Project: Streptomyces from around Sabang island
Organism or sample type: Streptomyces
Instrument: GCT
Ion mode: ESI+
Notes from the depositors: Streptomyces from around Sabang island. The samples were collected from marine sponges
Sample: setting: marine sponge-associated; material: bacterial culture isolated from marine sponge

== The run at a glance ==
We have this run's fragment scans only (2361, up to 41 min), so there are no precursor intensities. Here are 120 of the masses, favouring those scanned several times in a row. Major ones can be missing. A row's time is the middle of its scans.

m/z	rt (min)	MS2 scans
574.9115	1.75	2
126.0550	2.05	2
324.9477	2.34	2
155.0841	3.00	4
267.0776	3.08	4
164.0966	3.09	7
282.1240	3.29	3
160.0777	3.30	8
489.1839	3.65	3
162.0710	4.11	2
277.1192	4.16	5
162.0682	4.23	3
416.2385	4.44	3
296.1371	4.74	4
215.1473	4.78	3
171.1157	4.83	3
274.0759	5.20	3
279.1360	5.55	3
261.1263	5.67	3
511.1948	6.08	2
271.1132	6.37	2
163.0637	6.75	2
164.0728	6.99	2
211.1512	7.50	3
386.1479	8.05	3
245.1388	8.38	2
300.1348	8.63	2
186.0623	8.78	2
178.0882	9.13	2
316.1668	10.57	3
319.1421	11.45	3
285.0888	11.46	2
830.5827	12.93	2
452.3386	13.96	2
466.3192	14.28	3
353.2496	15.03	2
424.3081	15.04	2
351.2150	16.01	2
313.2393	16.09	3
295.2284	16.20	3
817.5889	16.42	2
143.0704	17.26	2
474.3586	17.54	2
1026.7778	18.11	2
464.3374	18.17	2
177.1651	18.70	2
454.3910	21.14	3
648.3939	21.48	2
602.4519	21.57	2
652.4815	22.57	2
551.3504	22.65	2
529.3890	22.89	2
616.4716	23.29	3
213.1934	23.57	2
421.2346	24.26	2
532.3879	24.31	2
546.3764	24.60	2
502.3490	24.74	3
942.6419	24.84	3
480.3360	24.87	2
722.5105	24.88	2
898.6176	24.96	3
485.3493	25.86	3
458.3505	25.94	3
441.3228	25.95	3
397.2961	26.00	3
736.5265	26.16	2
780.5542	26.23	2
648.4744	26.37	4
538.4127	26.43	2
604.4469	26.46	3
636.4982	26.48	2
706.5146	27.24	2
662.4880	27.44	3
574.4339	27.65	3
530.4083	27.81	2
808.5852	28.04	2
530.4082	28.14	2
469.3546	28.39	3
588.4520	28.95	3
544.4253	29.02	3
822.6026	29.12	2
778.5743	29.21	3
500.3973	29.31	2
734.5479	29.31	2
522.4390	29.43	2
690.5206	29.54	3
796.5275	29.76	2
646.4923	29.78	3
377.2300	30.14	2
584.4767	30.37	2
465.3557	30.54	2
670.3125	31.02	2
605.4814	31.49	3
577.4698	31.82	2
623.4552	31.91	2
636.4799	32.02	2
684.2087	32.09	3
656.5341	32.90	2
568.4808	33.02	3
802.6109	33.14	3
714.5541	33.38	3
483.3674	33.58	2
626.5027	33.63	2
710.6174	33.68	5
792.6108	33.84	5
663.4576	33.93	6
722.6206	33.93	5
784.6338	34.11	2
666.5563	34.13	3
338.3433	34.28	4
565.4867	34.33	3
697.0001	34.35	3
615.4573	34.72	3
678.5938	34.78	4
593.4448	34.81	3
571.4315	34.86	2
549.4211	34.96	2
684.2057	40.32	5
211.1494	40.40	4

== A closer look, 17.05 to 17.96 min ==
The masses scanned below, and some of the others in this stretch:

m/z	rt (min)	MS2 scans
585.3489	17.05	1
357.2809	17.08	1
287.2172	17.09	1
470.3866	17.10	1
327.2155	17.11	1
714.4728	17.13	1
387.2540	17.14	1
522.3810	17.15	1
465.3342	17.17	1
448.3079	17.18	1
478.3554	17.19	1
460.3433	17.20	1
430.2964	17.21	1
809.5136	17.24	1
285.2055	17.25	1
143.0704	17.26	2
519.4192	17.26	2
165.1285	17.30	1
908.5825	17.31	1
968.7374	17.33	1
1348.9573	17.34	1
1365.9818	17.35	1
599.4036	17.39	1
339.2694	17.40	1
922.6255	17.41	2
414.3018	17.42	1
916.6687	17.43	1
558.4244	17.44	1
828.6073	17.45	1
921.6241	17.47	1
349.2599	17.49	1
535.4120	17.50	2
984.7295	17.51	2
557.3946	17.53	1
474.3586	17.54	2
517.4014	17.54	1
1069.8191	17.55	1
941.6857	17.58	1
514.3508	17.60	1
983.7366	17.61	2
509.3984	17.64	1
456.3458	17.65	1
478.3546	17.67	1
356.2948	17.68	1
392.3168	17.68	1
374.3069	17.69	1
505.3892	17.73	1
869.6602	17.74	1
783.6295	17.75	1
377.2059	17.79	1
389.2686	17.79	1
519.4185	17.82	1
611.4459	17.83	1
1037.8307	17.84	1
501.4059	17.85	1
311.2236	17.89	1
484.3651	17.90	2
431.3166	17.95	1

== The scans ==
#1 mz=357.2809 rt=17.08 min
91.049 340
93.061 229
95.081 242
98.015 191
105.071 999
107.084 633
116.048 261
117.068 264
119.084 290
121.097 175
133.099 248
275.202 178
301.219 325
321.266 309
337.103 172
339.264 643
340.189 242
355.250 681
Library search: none. Formula: undetermined. Small ions: 121.097 C4H13N2O2+, 105.071 C8H9+.

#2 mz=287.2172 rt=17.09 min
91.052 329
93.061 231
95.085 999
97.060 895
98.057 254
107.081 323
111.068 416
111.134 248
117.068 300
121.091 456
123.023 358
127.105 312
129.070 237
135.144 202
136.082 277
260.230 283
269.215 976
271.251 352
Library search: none. Formula: undetermined. Small ions: 95.085 C7H11+.

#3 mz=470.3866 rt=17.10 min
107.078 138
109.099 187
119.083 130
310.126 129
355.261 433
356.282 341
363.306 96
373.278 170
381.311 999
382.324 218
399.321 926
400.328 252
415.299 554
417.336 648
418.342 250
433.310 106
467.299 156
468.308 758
Ion formula probably C27H52NO5+. Much of the strong signal is not assigned to this ion.

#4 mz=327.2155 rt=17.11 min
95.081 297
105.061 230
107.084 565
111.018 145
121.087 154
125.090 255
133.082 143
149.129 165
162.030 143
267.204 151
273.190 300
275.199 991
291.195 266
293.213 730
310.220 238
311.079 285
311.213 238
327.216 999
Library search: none. Formula: undetermined. Neutral losses: 2 H2O to 291.195. Small ions: 111.018 C4H3N2O2+.

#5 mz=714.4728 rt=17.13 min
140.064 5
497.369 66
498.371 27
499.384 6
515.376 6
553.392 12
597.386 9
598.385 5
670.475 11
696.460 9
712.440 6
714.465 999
The ion is best explained as C49H61FNO2+.
Peak formulas, by exact mass:
- 714.465 = C49H61FNO2+ (precursor)
- 696.460 = C49H59FNO+
- 670.475 = C48H61FN+
- 598.385 = C43H49FN+
- 597.386 = C44H50F+
- 553.392 = C38H51NO2+•

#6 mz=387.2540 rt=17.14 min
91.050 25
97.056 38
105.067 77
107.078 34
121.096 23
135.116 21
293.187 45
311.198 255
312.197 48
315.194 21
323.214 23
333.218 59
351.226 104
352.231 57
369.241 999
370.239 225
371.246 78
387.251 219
Ion C24H35O4+, likely [M+H]+ of C24H34O4; structure open. Likely class: Steroids and steroid derivatives.
Peak formulas, by exact mass:
- 387.251 = C24H35O4+ (precursor)
- 369.241 = C24H33O3+
Possible structures for C24H34O4 [M+H]+ (probability):
- 3,12-Dioxo-5beta-chol-14-en-24-oic Acid, CC(CCC(=O)O)C1CC=C2C3CCC4CC(=O)CCC4(C)C3CC(=O)C21C 15%
- 1,7-Dioxo-5beta-chol-2-en-24-oic acid, CC(CCC(=O)O)C1CCC2C3C(=O)CC4CC=CC(=O)C4(C)C3CCC12C 15%
- 12alpha-hydroxy-3-oxochola-4,6-dien-24-oate, CC(CCC(=O)O)C1CCC2C3C=CC4=CC(=O)CCC4(C)C3CC(O)C12C 10%
- 3,12-Dioxochol-4-en-24-oic Acid, CC(CCC(=O)O)C1CCC2C3CCC4=CC(=O)CCC4(C)C3CC(=O)C12C 4%
- none of these 56%

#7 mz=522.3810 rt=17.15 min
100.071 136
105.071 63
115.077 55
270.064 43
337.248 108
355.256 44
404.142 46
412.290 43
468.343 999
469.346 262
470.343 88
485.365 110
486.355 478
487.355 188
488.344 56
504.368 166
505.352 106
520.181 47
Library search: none. Formula: undetermined. Neutral losses: NH3 to 505.352, H2O to 504.368. Small ions: 105.071 C8H9+.

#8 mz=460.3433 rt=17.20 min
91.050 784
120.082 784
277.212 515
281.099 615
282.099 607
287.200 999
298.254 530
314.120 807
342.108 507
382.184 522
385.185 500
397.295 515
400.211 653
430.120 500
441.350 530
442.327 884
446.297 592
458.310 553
Ion formula probably C28H46NO4+. Much of the strong signal is not assigned to this ion.

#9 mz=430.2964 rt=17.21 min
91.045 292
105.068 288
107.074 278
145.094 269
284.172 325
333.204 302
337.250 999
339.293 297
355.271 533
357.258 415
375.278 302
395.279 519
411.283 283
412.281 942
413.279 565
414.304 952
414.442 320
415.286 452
Ion formula probably C26H40NO4+.

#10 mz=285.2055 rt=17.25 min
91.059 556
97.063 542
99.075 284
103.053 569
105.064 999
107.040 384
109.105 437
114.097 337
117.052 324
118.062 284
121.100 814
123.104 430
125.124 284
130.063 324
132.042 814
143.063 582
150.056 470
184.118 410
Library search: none. Formula: undetermined.

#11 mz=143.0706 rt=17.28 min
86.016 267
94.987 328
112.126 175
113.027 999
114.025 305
Ion formula probably C7H11O3+. Much of the strong signal is not assigned to this ion.

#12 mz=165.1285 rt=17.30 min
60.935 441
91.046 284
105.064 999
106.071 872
Ion formula probably C11H17O+. Much of the strong signal is not assigned to this ion.

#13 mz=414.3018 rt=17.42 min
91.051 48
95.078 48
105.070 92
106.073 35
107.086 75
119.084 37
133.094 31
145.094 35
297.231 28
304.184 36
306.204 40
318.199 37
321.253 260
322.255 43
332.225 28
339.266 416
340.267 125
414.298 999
Ion formula C26H40NO3+; adduct and structure open.

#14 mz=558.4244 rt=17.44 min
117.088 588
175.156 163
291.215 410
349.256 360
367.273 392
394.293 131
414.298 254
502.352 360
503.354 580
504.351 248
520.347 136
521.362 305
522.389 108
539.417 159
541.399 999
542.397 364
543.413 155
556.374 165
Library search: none. Formula: undetermined. Neutral losses: NH3 to 541.399.

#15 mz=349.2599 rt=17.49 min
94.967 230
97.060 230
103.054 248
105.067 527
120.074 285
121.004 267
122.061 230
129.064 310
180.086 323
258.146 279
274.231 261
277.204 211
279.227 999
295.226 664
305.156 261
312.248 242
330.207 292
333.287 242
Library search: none. Formula: undetermined. Neutral losses: 3 H2O to 295.226. Small ions: 122.061 C7H8NO+, 103.054 C8H7+.

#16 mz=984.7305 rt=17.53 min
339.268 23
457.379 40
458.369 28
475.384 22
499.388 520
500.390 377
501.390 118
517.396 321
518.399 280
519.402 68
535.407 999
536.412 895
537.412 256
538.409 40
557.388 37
Ion formula probably C58H99N2O10+. The selected precursor is its M+1 isotope peak.

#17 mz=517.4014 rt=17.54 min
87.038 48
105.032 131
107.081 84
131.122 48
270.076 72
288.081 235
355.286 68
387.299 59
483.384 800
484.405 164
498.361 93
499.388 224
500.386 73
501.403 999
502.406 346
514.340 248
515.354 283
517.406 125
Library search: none. Formula: undetermined. Neutral losses: H2O to 499.388. Small ions: 107.081 C3H11N2O2+.

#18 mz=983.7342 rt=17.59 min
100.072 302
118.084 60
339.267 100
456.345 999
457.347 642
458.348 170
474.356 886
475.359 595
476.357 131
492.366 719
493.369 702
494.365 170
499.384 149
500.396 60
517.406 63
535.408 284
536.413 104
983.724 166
Ion formula C58H99N2O10+; adduct and structure open. Likely class: Steroids and steroid derivatives.
Peak formulas, by exact mass:
- 983.724 = C58H99N2O10+ (precursor)
- 517.406 = C36H53O2+
- 500.396 = C28H54NO6+
- 499.384 = C35H49NO+•
- 494.365 = C32H48NO3+
- 492.366 = C36H46N+
- 475.359 = C33H47O2+
- 457.347 = C33H45O+

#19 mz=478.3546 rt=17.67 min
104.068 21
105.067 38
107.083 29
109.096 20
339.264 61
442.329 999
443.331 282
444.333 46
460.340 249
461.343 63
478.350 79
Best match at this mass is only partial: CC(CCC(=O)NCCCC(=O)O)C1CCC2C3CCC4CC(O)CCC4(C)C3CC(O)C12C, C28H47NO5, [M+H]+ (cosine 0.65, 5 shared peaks). Formula: undetermined.

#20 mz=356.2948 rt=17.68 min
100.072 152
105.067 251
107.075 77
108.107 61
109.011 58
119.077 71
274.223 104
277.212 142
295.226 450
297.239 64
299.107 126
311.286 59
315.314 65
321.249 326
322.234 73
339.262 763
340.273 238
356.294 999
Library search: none. Formula: undetermined.

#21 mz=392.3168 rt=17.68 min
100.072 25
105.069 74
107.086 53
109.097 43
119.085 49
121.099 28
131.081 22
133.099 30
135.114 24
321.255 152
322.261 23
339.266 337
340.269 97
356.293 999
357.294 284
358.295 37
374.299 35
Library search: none. Formula: undetermined. Neutral losses: 2 H2O to 356.293. Small ions: 107.086 C8H11+.

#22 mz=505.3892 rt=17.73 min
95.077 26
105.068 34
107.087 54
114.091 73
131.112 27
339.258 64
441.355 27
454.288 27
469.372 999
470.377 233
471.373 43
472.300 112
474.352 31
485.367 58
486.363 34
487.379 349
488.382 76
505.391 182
Ion formula probably C31H53O5+.
Peak formulas, by exact mass:
- 505.391 = C31H53O5+ (precursor)
- 487.379 = C31H51O4+
- 469.372 = C31H49O3+
- 107.087 = C8H11+

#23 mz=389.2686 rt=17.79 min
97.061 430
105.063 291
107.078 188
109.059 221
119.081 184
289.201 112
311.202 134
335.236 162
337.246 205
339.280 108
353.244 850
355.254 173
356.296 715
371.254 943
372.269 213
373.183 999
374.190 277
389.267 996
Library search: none. Formula: undetermined. Neutral losses: 3 H2O to 335.236. Small ions: 119.081 C4H11N2O2+.

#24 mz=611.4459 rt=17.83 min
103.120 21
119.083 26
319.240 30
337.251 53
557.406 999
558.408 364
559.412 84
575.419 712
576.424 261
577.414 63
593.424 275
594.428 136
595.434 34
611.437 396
Ion C37H59N2O5+, likely [M+H]+ of C37H58N2O5; structure open. Likely class: Steroids and steroid derivatives.
Peak formulas, by exact mass:
- 611.437 = C37H59N2O5+ (precursor)
- 575.419 = C37H55N2O3+
- 557.406 = C34H55NO5+•
Possible structures for C37H58N2O5 [M+H]+ (probability):
- CC(CCC(=O)NCCCCCNC(=O)Cc1ccccc1)C1CCC2C3C(O)CC4CC(O)CCC4(C)C3CC(O)C12C (in silico) 15%
- Cc1ccc(C(=O)NCCCCCNC(=O)CCC(C)C2CCC3C4C(O)CC5CC(O)CCC5(C)C4CC(O)C23C)cc1 (in silico) 5%
- none of these 80%

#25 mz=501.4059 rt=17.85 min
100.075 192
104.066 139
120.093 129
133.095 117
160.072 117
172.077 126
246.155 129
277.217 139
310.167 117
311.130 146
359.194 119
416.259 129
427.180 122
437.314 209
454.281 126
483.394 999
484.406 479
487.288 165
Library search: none. Tentative formulas, best first: C31H53N2O3+, score 0.88. Top candidate: [M+H]+ of C31H52N2O3. If C31H53N2O3+: fragments: 483.394 C31H51N2O2+, 277.217 C18H29O2+, 172.077 C11H10NO+, 100.075 C5H10NO+. Neutral losses: H2O to 483.394.

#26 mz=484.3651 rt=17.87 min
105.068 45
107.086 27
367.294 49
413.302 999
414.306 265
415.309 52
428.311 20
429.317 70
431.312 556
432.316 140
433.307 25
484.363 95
Ion formula probably C27H50NO6+. The call may need more than this one scan.

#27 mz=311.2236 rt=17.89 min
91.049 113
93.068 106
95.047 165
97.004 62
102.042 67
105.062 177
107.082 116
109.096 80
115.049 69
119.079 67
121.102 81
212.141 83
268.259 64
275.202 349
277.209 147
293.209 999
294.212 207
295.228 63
Ion C18H31O4+, likely [M+H]+ of C18H30O4; structure open.

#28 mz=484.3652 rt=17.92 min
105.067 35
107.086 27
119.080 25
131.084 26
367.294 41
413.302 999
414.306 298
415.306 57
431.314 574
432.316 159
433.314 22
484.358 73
Ion formula probably C27H50NO6+. The call may need more than this one scan.

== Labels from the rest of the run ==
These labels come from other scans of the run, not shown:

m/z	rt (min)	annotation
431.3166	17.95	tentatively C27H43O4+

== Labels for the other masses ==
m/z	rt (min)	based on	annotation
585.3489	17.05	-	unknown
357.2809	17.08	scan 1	unknown
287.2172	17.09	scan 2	unknown
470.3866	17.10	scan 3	tentatively C27H52NO5+ (the spectrum may be mixed)
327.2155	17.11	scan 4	unknown
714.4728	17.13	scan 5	C49H61FNO2+
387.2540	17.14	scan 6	probably C24H34O4 [M+H]+
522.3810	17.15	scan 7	unknown
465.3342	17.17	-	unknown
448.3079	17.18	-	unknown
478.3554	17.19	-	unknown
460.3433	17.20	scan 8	tentatively C28H46NO4+ (the spectrum may be mixed)
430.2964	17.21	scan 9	tentatively C26H40NO4+
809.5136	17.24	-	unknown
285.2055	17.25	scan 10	unknown
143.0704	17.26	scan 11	tentatively C7H11O3+ (the spectrum may be mixed)
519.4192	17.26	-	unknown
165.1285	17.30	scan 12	tentatively C11H17O+ (the spectrum may be mixed)
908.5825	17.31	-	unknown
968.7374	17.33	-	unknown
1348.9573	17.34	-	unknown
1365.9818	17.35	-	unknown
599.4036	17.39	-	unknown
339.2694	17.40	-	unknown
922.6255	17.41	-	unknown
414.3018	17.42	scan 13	probably C26H40NO3+
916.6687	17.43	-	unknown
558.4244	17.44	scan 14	unknown
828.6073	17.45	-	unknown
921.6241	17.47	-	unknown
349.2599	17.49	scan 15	unknown
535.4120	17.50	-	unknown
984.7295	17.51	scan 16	perhaps an isotope peak of C58H99N2O10+
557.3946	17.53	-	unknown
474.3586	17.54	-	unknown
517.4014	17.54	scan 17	unknown
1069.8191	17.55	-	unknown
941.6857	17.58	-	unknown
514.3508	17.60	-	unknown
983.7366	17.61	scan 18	C58H99N2O10+
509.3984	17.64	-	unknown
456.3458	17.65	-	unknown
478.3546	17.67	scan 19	unknown
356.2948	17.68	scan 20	unknown
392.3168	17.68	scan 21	unknown
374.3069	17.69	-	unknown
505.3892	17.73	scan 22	tentatively C31H53O5+
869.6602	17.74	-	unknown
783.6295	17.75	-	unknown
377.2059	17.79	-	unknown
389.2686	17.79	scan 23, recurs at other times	unknown (perhaps background, or a peak's tail)
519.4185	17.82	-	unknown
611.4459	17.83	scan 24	probably C37H58N2O5 [M+H]+
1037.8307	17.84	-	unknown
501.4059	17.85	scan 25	unknown
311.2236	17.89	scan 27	probably C18H30O4 [M+H]+
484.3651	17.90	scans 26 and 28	tentatively C27H50NO6+